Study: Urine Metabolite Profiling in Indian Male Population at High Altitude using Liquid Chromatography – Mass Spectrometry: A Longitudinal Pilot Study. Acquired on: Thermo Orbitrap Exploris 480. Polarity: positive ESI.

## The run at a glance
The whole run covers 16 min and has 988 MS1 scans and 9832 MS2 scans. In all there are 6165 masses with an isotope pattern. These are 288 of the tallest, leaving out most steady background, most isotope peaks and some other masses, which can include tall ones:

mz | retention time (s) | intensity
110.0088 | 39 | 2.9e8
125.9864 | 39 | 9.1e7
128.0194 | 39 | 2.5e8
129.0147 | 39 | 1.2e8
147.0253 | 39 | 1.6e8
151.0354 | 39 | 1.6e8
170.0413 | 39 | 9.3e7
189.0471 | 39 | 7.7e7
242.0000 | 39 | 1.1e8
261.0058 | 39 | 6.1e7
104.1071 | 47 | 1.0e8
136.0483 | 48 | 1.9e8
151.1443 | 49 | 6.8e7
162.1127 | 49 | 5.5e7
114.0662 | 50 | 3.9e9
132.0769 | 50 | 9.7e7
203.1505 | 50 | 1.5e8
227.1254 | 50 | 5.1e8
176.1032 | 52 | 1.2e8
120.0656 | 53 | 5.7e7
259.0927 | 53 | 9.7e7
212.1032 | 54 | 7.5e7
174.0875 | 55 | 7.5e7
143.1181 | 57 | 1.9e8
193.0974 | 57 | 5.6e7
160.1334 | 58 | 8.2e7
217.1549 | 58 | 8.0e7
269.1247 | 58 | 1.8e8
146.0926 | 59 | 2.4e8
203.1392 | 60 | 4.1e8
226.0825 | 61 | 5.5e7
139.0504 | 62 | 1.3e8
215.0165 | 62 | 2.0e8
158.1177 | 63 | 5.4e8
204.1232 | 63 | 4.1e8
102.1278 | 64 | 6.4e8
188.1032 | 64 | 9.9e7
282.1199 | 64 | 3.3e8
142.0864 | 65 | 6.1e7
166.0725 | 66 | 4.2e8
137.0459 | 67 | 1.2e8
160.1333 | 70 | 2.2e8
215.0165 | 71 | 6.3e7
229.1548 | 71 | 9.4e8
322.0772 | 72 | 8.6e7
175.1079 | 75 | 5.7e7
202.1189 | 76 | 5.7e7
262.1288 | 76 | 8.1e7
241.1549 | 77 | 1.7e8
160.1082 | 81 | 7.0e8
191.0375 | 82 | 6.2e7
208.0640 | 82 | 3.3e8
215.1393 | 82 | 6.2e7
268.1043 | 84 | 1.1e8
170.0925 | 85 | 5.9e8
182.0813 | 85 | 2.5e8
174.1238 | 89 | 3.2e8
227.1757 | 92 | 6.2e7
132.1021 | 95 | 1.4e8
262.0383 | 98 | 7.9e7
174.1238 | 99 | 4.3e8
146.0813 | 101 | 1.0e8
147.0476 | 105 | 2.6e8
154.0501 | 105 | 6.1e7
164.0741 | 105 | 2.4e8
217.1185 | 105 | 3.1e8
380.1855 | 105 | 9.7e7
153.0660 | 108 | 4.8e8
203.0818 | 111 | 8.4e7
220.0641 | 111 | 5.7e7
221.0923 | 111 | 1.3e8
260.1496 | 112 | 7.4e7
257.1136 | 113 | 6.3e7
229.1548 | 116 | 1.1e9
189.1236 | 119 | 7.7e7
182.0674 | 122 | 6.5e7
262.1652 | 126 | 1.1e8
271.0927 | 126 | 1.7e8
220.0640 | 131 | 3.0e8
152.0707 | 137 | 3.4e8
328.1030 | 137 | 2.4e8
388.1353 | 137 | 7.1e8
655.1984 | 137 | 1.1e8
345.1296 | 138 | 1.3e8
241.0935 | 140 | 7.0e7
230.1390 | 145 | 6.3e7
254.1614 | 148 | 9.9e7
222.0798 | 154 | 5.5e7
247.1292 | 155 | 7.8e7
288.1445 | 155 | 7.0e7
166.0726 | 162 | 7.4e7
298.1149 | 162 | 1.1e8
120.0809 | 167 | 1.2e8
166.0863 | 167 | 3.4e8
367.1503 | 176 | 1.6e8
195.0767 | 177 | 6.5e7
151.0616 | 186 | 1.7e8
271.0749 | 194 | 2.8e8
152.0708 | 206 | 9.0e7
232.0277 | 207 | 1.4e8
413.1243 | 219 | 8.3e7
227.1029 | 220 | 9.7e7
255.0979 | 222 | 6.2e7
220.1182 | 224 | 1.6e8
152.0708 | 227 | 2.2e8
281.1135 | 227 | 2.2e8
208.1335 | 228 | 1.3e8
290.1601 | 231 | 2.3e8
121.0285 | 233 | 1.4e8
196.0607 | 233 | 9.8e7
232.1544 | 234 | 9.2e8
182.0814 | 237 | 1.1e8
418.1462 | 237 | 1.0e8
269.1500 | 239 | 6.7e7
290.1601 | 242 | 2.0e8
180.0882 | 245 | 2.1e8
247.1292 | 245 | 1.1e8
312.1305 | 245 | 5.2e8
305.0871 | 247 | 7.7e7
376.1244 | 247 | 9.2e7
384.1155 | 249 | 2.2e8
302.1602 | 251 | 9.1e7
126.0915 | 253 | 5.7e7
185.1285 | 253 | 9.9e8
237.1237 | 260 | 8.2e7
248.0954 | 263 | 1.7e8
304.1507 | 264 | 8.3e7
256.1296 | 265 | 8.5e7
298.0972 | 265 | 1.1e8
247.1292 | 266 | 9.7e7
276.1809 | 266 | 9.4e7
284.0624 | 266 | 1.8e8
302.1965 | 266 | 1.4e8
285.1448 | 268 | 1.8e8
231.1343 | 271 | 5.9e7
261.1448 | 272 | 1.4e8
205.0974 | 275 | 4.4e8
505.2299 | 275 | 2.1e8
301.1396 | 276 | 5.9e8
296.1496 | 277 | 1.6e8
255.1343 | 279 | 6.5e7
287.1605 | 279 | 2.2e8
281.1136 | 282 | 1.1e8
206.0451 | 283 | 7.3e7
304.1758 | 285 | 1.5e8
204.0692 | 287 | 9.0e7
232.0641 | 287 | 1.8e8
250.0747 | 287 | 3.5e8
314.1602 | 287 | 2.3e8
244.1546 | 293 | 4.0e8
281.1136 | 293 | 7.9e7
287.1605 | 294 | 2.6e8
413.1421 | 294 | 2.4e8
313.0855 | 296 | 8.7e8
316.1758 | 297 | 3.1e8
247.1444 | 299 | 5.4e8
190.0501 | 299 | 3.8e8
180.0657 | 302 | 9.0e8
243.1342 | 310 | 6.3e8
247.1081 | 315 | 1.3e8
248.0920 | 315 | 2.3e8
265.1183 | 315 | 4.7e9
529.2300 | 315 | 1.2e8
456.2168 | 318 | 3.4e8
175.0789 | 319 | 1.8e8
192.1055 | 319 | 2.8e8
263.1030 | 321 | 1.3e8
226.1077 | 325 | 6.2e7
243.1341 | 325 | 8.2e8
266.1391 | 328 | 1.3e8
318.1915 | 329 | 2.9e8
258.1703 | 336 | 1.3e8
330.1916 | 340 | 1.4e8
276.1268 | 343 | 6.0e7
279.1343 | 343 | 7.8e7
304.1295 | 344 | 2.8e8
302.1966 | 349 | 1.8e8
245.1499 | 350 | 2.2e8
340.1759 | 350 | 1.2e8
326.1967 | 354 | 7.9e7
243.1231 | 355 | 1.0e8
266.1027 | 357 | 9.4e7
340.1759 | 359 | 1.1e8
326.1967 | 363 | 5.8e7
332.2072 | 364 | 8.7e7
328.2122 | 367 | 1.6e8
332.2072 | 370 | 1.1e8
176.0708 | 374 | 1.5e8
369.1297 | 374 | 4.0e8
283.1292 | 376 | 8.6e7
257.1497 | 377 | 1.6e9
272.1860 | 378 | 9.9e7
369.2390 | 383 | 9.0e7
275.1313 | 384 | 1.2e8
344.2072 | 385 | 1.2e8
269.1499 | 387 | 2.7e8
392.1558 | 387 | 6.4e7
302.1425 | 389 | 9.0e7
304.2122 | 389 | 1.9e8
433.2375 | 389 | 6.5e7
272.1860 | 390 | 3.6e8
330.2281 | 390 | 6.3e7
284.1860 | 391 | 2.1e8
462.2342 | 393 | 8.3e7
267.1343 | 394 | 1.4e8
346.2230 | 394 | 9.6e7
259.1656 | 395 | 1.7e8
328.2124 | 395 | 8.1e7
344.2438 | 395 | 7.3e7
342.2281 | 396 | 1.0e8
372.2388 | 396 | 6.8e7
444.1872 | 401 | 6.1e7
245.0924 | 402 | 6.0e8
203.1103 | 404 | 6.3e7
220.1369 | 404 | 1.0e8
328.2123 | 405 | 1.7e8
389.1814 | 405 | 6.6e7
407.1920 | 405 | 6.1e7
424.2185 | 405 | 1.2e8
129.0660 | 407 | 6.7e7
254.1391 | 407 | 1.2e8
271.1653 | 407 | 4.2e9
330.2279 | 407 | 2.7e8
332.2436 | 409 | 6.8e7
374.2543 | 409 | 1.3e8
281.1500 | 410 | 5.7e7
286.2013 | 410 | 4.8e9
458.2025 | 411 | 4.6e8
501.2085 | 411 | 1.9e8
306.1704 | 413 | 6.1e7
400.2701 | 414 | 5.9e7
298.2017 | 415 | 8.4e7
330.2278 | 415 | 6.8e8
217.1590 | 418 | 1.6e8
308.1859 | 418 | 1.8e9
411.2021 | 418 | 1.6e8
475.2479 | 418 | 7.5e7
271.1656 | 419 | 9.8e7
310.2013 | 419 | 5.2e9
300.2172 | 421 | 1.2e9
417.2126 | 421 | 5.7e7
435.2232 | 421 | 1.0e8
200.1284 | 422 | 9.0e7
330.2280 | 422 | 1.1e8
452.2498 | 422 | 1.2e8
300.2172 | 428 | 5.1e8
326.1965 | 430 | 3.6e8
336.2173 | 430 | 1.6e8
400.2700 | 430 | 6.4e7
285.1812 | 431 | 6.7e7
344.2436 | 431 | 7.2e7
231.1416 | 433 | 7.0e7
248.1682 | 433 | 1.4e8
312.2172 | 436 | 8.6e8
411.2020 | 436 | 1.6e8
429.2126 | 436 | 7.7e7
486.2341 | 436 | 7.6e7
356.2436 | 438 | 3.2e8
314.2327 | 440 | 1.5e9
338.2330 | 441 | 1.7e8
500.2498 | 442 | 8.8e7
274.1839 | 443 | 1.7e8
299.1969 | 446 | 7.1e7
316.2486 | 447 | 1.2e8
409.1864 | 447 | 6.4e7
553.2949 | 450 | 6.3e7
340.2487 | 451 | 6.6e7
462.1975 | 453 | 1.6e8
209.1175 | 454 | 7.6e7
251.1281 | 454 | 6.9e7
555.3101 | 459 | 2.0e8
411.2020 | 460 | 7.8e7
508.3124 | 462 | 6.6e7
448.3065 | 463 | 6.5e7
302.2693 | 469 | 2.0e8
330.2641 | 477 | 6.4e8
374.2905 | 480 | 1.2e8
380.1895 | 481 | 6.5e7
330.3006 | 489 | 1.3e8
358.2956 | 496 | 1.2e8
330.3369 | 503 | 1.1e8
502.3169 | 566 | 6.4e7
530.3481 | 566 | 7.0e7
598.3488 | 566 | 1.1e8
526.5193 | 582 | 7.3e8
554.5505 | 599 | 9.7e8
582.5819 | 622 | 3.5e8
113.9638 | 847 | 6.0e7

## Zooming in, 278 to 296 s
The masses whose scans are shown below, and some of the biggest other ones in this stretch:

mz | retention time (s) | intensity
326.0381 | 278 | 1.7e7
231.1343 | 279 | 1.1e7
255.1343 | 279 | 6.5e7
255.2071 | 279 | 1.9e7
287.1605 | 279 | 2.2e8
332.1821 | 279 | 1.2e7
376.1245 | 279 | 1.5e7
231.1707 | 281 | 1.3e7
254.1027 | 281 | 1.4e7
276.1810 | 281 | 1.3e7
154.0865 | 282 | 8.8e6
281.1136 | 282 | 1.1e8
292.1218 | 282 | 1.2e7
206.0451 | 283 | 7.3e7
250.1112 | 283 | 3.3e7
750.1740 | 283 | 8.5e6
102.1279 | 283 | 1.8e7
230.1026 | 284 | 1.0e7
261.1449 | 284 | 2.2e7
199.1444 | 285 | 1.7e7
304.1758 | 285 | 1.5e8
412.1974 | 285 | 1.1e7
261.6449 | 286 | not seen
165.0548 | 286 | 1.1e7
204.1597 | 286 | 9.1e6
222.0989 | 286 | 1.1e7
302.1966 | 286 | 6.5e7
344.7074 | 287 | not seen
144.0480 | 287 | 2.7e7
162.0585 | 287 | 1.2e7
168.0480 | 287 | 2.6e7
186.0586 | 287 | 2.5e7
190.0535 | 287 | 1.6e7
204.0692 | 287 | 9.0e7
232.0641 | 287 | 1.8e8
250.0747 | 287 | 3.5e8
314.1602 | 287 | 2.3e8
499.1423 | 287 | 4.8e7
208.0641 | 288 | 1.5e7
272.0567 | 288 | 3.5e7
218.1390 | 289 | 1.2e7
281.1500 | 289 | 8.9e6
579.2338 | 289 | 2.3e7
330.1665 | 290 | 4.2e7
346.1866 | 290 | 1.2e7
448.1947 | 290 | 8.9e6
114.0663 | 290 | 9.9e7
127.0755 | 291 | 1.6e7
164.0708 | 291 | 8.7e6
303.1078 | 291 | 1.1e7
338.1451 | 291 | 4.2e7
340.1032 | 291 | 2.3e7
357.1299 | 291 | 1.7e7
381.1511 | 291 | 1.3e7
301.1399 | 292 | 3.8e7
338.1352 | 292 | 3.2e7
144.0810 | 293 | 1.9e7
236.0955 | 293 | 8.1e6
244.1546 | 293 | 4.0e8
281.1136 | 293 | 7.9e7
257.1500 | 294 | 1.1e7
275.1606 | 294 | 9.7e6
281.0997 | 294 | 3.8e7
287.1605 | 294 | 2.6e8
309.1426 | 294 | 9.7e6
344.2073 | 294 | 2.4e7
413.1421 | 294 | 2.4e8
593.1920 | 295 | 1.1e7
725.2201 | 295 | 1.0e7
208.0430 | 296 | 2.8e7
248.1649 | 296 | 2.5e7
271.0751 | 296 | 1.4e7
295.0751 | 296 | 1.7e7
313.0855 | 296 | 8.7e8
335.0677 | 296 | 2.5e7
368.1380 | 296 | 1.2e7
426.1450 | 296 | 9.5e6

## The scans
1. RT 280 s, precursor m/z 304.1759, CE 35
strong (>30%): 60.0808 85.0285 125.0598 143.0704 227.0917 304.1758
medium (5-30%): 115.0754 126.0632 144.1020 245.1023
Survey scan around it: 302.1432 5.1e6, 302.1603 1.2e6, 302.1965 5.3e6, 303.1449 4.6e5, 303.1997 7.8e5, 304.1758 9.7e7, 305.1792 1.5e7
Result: Level 3: CAR 7:1;O2 | C14H25NO6 | [M+H]+.

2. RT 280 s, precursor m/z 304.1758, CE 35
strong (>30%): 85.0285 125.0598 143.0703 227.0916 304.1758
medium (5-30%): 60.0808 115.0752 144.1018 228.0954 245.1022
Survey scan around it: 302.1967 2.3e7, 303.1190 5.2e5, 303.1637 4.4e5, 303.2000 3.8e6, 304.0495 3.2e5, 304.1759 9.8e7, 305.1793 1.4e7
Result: acylcarnitine; CAR 7:1;O2; C14H25NO6; [M+H]+. Only the carbons, unsaturation and extra oxygens of the chain are known.

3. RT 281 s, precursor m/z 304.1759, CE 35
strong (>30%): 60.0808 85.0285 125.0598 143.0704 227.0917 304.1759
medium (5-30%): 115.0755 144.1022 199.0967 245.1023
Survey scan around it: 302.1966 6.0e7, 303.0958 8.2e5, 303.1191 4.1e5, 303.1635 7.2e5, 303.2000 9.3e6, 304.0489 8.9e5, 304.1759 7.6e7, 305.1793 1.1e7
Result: Fragment formulas: 227.0917 C11H15O5+, 143.0704 C7H11O3+, 125.0598 C7H9O2+, 85.0285 C4H5O2+. CAR 7:1;O2, C14H25NO6, [M+H]+; acylcarnitine by its class-specific fragments.

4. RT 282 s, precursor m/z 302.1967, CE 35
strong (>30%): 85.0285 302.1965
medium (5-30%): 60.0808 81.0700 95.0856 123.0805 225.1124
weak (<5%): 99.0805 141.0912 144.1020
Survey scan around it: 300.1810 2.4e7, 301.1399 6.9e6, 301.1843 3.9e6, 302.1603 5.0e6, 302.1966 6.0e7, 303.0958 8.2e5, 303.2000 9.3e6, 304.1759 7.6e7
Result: Assigned ions: 123.0805 C8H11O+, 85.0285 C4H5O2+, 81.0700 C6H9+, 60.0808 C3H10N+. Level 3: CAR 8:1;O | C15H27NO5 | [M+H]+. The places of the oxygens and of any double bond are not determined.

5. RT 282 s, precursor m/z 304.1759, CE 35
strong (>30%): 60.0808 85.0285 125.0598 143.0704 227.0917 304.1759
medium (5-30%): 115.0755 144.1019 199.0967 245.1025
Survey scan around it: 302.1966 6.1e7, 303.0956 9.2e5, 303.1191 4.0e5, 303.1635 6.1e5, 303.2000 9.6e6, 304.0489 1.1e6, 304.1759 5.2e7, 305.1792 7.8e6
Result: Fragment formulas: 227.0917 C11H15O5+, 143.0704 C7H11O3+, 125.0598 C7H9O2+, 85.0285 C4H5O2+. Level 3: CAR 7:1;O2 | C14H25NO6 | [M+H]+.

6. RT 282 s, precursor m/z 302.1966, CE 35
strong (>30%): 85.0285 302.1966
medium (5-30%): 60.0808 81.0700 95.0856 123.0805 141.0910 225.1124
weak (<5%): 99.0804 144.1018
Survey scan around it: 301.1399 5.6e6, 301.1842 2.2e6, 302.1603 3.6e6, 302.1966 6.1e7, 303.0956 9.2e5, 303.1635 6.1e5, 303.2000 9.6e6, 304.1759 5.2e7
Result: Fragment formulas: 225.1124 C12H17O4+, 123.0805 C8H11O+, 95.0856 C7H11+, 85.0285 C4H5O2+, 81.0700 C6H9+, 60.0808 C3H10N+. Lipid: CAR 8:1;O (C15H27NO5, [M+H]+). The places of the oxygens and of any double bond are not determined.

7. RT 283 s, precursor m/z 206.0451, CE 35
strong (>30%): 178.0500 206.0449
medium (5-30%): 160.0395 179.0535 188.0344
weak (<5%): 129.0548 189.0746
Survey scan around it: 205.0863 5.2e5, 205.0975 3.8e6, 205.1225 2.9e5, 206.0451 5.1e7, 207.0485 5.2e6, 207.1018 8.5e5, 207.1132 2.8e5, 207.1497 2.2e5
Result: [M+H]+ of C10H7NO4; a weak lead is xanthurenic acid, O=C(O)c1cc(O)c2cccc(O)c2n1 or something close to it. Likely class: Quinolines and derivatives.
Candidates for C10H7NO4 [M+H]+, with the chance of each:
  xanthurenic acid, O=C(O)c1cc(O)c2cccc(O)c2n1 38%
  something else 62%

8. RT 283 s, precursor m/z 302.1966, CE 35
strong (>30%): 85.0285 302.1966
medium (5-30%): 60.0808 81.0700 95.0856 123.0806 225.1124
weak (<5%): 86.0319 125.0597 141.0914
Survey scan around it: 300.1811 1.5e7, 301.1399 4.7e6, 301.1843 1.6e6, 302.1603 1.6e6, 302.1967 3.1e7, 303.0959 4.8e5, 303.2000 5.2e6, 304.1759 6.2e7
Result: CAR 8:1;O, C15H27NO5, [M+H]+; acylcarnitine by its class-specific fragments.

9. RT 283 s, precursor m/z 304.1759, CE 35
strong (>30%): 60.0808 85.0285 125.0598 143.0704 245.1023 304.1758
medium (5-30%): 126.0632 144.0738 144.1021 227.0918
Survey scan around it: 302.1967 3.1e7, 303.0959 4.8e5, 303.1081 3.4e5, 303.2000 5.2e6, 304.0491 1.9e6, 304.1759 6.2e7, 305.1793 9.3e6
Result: Level 3: CAR 7:1;O2 | C14H25NO6 | [M+H]+. Only the carbons, unsaturation and extra oxygens of the chain are known.

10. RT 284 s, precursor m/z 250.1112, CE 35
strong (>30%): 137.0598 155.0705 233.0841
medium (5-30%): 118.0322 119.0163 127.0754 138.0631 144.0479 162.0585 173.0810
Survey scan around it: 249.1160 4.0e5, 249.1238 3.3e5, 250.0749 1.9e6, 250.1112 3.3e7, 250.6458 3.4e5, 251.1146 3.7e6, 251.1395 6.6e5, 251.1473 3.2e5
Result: Fragments: 233.0841 C10H17O4S+, 173.0810 C8H13O4+, 155.0705 C8H11O3+, 144.0479 C6H10NOS+, 137.0598 C8H9O2+, 118.0322 C4H8NOS+. Ion formula probably C10H20NO4S+.

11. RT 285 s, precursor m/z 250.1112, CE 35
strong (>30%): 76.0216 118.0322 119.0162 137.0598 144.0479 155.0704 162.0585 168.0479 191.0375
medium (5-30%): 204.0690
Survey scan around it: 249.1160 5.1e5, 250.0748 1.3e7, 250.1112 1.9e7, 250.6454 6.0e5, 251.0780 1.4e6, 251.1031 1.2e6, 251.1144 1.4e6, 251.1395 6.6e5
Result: Fragments: 144.0479 C6H10NOS+, 137.0598 C8H9O2+. Ion formula probably C10H20NO4S+.

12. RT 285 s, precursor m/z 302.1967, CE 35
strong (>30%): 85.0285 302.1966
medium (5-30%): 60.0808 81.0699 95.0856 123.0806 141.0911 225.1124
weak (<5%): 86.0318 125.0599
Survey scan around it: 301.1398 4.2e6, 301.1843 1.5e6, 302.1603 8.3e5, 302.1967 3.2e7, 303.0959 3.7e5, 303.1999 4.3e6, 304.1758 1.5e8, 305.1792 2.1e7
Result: Fragments are those of a acylcarnitine. Mass fits CAR 8:1;O, C15H27NO5, as [M+H]+.

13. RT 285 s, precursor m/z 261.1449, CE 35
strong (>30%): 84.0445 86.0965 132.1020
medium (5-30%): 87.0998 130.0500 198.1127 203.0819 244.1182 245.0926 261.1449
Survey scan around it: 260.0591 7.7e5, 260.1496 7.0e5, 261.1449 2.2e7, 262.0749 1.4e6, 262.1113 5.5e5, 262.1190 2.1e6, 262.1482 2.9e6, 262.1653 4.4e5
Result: gamma-Glutamylleucine, C11H20N2O5, [M+H]+, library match (level 2). SMILES CC(C)CC(N=C(O)CCC(N)C(=O)O)C(=O)O No standard was run, so an isomer is possible.

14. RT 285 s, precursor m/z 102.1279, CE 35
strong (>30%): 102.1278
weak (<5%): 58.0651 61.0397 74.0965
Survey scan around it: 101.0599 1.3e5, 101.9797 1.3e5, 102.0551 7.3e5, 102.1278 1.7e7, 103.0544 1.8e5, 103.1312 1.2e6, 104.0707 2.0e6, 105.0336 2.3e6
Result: Likely formula C6H15N ([M+H]+, ion C6H16N+).
Candidates for C6H15N [M+H]+, with the chance of each:
  Triethylamine, CCN(CC)CC 41%
  hexylamine, CCCCCCN 12%
  something else 47%

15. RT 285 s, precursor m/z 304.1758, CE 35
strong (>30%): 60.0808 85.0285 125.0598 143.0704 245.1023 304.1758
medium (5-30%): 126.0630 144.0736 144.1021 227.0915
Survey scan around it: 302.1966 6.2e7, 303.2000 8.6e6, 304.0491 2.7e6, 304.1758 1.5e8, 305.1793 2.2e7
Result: Peaks explained: 245.1023 C11H17O6+, 227.0915 C11H15O5+, 143.0704 C7H11O3+, 125.0598 C7H9O2+, 85.0285 C4H5O2+, 60.0808 C3H10N+. Level 3: CAR 7:1;O2 | C14H25NO6 | [M+H]+.

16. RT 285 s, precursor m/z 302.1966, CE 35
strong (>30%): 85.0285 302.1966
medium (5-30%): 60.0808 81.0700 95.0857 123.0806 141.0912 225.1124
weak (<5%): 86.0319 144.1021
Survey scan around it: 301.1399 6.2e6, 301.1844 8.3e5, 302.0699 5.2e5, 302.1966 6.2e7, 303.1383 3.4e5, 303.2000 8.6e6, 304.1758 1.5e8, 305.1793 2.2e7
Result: Assigned ions: 225.1124 C12H17O4+, 123.0806 C8H11O+, 95.0857 C7H11+, 85.0285 C4H5O2+, 81.0700 C6H9+, 60.0808 C3H10N+. CAR 8:1;O, C15H27NO5, [M+H]+; acylcarnitine by its class-specific fragments.

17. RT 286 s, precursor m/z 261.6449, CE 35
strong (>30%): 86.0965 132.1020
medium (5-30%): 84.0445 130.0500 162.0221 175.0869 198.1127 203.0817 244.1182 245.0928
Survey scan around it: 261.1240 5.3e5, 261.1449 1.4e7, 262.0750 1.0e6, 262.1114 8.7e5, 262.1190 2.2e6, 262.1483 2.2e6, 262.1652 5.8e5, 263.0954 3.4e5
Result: Unknown.

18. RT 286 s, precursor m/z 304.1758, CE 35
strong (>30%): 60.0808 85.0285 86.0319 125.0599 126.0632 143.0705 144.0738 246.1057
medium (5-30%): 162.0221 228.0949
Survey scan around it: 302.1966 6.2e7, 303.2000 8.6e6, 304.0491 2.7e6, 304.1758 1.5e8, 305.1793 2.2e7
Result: Level 3: CAR 7:1;O2 | C14H25NO6 | [M+H]+.

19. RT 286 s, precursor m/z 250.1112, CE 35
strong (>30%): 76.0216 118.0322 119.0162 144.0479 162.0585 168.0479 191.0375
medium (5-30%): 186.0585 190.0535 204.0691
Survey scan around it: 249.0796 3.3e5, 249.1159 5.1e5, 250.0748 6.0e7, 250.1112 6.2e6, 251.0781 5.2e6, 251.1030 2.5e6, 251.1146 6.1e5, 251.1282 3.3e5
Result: Assigned ions: 162.0585 C6H12NO2S+, 144.0479 C6H10NOS+, 118.0322 C4H8NOS+. Ion formula probably C10H20NO4S+. The spectrum may be mixed.

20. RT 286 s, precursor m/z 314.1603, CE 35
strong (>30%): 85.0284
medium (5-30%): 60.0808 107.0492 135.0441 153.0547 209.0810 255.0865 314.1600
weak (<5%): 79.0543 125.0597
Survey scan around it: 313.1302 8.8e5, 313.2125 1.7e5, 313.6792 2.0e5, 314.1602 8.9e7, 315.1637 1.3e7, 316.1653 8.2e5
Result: The ion is C15H24NO6+. Likely class: Fatty Acyls.

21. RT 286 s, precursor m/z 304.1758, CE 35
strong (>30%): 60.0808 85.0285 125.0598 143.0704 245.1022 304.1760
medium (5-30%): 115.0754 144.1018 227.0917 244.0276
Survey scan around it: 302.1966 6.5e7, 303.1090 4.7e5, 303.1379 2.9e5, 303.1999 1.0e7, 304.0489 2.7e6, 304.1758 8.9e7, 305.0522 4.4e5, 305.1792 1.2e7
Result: Fragments are those of a acylcarnitine. Mass fits CAR 7:1;O2, C14H25NO6, as [M+H]+.

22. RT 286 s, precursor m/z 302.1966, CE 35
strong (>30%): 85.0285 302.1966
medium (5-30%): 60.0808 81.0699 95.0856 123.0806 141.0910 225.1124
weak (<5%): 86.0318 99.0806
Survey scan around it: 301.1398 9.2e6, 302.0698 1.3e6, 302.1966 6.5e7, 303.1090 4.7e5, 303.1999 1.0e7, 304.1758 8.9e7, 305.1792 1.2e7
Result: Fragments are those of a acylcarnitine. Mass fits CAR 8:1;O, C15H27NO5, as [M+H]+.

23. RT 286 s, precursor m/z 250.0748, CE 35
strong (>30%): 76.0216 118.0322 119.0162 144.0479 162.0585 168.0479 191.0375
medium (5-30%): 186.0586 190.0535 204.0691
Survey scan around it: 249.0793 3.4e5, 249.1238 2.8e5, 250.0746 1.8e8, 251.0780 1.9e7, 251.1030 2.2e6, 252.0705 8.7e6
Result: Likely formula C9H15NO5S ([M+H]+, ion C9H16NO5S+).
Candidates for C9H15NO5S [M+H]+, with the chance of each:
  CC(=O)NC(CSCC(C)C(=O)O)C(=O)O 35%
  3-[(2R)-2-acetamido-2-carboxyethyl]sulfanylbutanoic acid, CC(=O)NC(CSC(C)CC(=O)O)C(=O)O 26%
  something else 39%

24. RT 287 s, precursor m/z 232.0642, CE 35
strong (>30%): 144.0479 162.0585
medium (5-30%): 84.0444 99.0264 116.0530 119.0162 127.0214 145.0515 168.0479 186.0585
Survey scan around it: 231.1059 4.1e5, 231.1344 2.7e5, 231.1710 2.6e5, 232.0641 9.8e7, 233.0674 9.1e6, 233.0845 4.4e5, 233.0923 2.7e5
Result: The ion is C9H14NO4S+. Likely class: Carboxylic acids and derivatives.

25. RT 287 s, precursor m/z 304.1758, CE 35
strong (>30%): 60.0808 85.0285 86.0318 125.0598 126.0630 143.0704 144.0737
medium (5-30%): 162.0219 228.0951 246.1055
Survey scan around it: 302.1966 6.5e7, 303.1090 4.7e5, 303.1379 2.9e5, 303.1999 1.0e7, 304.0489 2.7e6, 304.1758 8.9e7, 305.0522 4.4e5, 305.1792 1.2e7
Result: [M+H]+ of CAR 7:1;O2, C14H25NO6 (rule-based lipid annotation).

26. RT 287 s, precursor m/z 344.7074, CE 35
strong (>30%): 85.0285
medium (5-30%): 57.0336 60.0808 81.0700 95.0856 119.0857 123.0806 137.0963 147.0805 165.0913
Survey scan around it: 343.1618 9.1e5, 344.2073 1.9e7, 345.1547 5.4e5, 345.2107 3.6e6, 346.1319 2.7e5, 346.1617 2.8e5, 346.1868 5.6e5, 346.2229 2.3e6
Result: Low-mass fragments fit 123.0806 C8H11O+, 119.0857 C9H11+, 95.0856 C7H11+, 85.0285 C4H5O2+, 60.0808 C3H10N+. Commonly read as 85.0285 (the acylcarnitine marker), though other structures fit.

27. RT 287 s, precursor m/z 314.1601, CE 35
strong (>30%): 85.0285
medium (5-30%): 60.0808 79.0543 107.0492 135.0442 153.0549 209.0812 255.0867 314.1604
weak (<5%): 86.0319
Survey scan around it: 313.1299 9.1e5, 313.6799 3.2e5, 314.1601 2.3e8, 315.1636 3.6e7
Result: The ion is C15H24NO6+. Likely class: Fatty Acyls.

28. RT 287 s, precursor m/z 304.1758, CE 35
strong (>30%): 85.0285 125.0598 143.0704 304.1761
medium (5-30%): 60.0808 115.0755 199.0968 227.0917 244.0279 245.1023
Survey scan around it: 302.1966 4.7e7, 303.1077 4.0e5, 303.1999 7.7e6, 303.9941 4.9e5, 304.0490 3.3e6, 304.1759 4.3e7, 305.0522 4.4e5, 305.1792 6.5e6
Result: Assigned product ions: 143.0704 C7H11O3+, 125.0598 C7H9O2+, 85.0285 C4H5O2+. Lipid: CAR 7:1;O2 (C14H25NO6, [M+H]+).

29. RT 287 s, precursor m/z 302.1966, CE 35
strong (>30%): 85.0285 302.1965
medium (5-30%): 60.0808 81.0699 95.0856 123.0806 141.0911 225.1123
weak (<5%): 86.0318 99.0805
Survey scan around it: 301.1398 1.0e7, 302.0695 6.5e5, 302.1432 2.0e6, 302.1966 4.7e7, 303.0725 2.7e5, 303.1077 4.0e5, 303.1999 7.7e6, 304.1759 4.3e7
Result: Lipid: CAR 8:1;O (C15H27NO5, [M+H]+).

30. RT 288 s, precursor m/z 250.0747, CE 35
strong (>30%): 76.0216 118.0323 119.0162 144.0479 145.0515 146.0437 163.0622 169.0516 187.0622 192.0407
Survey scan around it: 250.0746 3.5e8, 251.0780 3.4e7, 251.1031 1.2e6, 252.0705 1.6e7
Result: Fragment formulas: 144.0479 C6H10NOS+, 118.0323 C4H8NOS+. Likely formula C9H15NO5S ([M+H]+, ion C9H16NO5S+).
Candidates for C9H15NO5S [M+H]+, with the chance of each:
  CC(=O)NC(CSCC(C)C(=O)O)C(=O)O 9%
  3-[(2R)-2-acetamido-2-carboxyethyl]sulfanylbutanoic acid, CC(=O)NC(CSC(C)CC(=O)O)C(=O)O 7%
  something else 84%

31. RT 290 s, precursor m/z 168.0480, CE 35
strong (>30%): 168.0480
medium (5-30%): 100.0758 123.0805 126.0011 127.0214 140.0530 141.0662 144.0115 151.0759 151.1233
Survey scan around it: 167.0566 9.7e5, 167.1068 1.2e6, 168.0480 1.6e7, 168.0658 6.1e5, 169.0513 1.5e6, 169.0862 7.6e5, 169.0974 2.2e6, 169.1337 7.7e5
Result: Comes out with scan 23, whose fragments include this mass, so it may be a piece broken off in the ion source. Going by this scan only: Ion formula probably C8H10NOS+.

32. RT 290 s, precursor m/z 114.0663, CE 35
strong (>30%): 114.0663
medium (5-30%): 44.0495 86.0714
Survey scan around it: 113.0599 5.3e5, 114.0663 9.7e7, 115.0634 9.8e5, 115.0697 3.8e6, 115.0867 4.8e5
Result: [M+H]+ of C4H7N3O, probably Creatinine, CN1CC(=O)NC1=N.
Candidates for C4H7N3O [M+H]+, with the chance of each:
  Creatinine, CN1CC(=O)NC1=N 85%
  something else 15%

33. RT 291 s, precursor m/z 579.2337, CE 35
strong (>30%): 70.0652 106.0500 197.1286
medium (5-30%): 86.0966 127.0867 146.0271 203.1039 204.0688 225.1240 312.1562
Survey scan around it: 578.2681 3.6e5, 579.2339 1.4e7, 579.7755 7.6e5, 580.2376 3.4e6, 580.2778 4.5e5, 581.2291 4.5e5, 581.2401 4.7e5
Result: Candidate ion formulas, none certain: C23H39N4O11S+ 0.13. Low-mass fragments fit 127.0867 C6H11N2O+, 106.0500 C3H8NO3+, 86.0966 C5H12N+, 70.0652 C4H8N+. Commonly read as 70.0652 (proline immonium), though other structures fit.

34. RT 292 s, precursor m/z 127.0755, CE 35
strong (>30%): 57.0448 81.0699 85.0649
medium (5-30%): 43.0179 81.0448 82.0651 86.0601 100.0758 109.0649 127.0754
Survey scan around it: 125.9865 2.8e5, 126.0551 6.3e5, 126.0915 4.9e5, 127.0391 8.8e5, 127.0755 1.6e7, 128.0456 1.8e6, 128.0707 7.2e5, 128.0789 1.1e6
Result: Likely formula C7H10O2 ([M+H]+, ion C7H11O2+).

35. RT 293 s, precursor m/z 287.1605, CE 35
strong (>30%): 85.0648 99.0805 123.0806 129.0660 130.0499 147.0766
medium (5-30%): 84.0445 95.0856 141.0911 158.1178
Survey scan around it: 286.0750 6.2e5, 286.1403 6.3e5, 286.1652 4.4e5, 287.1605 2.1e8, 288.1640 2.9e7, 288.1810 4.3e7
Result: Likely formula C13H22N2O5 ([M+H]+, ion C13H23N2O5+).

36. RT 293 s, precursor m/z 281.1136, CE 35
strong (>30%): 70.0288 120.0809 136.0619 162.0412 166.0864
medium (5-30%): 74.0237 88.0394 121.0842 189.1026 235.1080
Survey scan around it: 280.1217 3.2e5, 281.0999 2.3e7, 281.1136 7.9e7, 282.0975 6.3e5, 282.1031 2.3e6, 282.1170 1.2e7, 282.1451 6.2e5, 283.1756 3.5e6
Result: [M+H]+ of C13H16N2O5; probably Asp-Phe, NC(CC(=O)O)C(=O)NC(Cc1ccccc1)C(=O)O or a near isomer.

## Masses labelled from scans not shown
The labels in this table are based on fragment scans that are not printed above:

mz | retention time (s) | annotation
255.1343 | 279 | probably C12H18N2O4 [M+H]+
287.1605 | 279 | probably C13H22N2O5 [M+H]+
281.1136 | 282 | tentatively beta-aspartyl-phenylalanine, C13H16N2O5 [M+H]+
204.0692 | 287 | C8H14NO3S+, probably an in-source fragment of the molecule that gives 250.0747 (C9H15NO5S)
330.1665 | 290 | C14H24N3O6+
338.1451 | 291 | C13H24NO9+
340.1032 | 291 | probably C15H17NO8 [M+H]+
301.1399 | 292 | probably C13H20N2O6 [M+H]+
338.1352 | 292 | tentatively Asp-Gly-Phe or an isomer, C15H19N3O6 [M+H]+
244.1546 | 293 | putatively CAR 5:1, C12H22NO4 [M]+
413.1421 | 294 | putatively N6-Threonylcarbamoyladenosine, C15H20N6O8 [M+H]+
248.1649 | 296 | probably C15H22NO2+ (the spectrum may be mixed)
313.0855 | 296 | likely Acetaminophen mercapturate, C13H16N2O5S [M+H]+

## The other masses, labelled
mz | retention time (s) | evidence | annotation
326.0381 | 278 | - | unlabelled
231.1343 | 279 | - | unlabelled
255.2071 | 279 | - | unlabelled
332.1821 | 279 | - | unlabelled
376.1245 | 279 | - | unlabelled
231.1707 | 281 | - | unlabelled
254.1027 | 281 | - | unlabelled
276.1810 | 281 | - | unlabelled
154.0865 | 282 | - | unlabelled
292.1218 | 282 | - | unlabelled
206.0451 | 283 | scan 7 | tentatively xanthurenic acid or an isomer, C10H7NO4 [M+H]+
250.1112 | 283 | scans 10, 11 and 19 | tentatively C10H20NO4S+
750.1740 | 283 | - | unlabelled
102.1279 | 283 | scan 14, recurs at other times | probably C6H15N [M+H]+ (perhaps background, or a peak's tail)
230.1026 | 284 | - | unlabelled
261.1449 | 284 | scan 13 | putatively gamma-Glutamylleucine or an isomer, C11H20N2O5 [M+H]+
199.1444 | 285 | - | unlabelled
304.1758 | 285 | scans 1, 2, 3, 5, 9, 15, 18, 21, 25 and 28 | CAR 7:1;O2, C14H25NO6 [M+H]+
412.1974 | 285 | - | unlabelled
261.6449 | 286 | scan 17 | unlabelled
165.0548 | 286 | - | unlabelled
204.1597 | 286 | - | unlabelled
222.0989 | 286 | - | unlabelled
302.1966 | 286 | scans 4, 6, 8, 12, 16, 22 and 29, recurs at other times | CAR 8:1;O, C15H27NO5 [M+H]+ (perhaps background, or a peak's tail)
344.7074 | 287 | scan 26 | unlabelled
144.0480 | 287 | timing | probably an in-source fragment of the molecule that gives 250.0747 (C9H15NO5S)
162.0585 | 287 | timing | probably an in-source fragment of the molecule that gives 250.0747 (C9H15NO5S)
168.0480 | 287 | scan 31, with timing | C8H10NOS+, probably an in-source fragment of the molecule that gives 250.0747 (C9H15NO5S)
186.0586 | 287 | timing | probably an in-source fragment of the molecule that gives 250.0747 (C9H15NO5S)
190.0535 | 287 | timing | probably an in-source fragment of the molecule that gives 250.0747 (C9H15NO5S)
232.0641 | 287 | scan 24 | C9H14NO4S+
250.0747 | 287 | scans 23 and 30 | probably C9H15NO5S [M+H]+
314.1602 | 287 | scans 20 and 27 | C15H24NO6+
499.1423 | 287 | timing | probably [2M+H]+ of the molecule that gives 250.0747 (C9H15NO5S)
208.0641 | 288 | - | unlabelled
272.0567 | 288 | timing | probably [M+Na]+ of the molecule that gives 250.0747 (C9H15NO5S)
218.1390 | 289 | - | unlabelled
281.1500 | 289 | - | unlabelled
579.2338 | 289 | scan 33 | unlabelled
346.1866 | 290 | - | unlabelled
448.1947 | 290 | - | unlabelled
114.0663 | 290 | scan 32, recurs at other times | likely Creatinine, C4H7N3O [M+H]+ (perhaps background, or a peak's tail)
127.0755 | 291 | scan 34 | probably C7H10O2 [M+H]+
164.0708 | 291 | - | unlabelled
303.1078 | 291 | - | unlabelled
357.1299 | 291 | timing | probably [M+NH4]+ of the molecule that gives 340.1032 (C15H17NO8)
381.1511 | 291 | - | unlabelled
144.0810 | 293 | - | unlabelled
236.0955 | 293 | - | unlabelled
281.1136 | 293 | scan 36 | likely Asp-Phe or an isomer, C13H16N2O5 [M+H]+
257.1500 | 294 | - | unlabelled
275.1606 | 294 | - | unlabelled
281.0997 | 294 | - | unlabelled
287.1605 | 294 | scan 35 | probably C13H22N2O5 [M+H]+
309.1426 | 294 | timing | probably [M+Na]+ of the molecule that gives 287.1605 (C13H22N2O5)
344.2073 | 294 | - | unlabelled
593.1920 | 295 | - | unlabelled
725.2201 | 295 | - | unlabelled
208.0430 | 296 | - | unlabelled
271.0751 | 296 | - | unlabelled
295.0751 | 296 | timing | probably [M+H-H2O]+ of the molecule that gives 313.0855 (likely Acetaminophen mercapturate)
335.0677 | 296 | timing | probably [M+Na]+ of the molecule that gives 313.0855 (likely Acetaminophen mercapturate)
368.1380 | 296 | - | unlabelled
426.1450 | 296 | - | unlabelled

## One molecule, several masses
- At 287 s, 9 masses probably come from one molecule, C9H15NO5S: 250.0747 [M+H]+, 272.0567 [M+Na]+, 499.1423 [2M+H]+, 144.0480 fragment, 162.0585 fragment, 168.0480 fragment, 186.0586 fragment, 190.0535 fragment and 204.0692 fragment.
- At 291 s, 2 masses probably come from one molecule, C15H17NO8: 340.1032 [M+H]+ and 357.1299 [M+NH4]+.
- At 294 s, 2 masses probably come from one molecule, C13H22N2O5: 287.1605 [M+H]+ and 309.1426 [M+Na]+.
- At 296 s, 3 masses probably come from one molecule, likely Acetaminophen mercapturate (C13H16N2O5S): 313.0855 [M+H]+, 335.0677 [M+Na]+ and 295.0751 [M+H-H2O]+.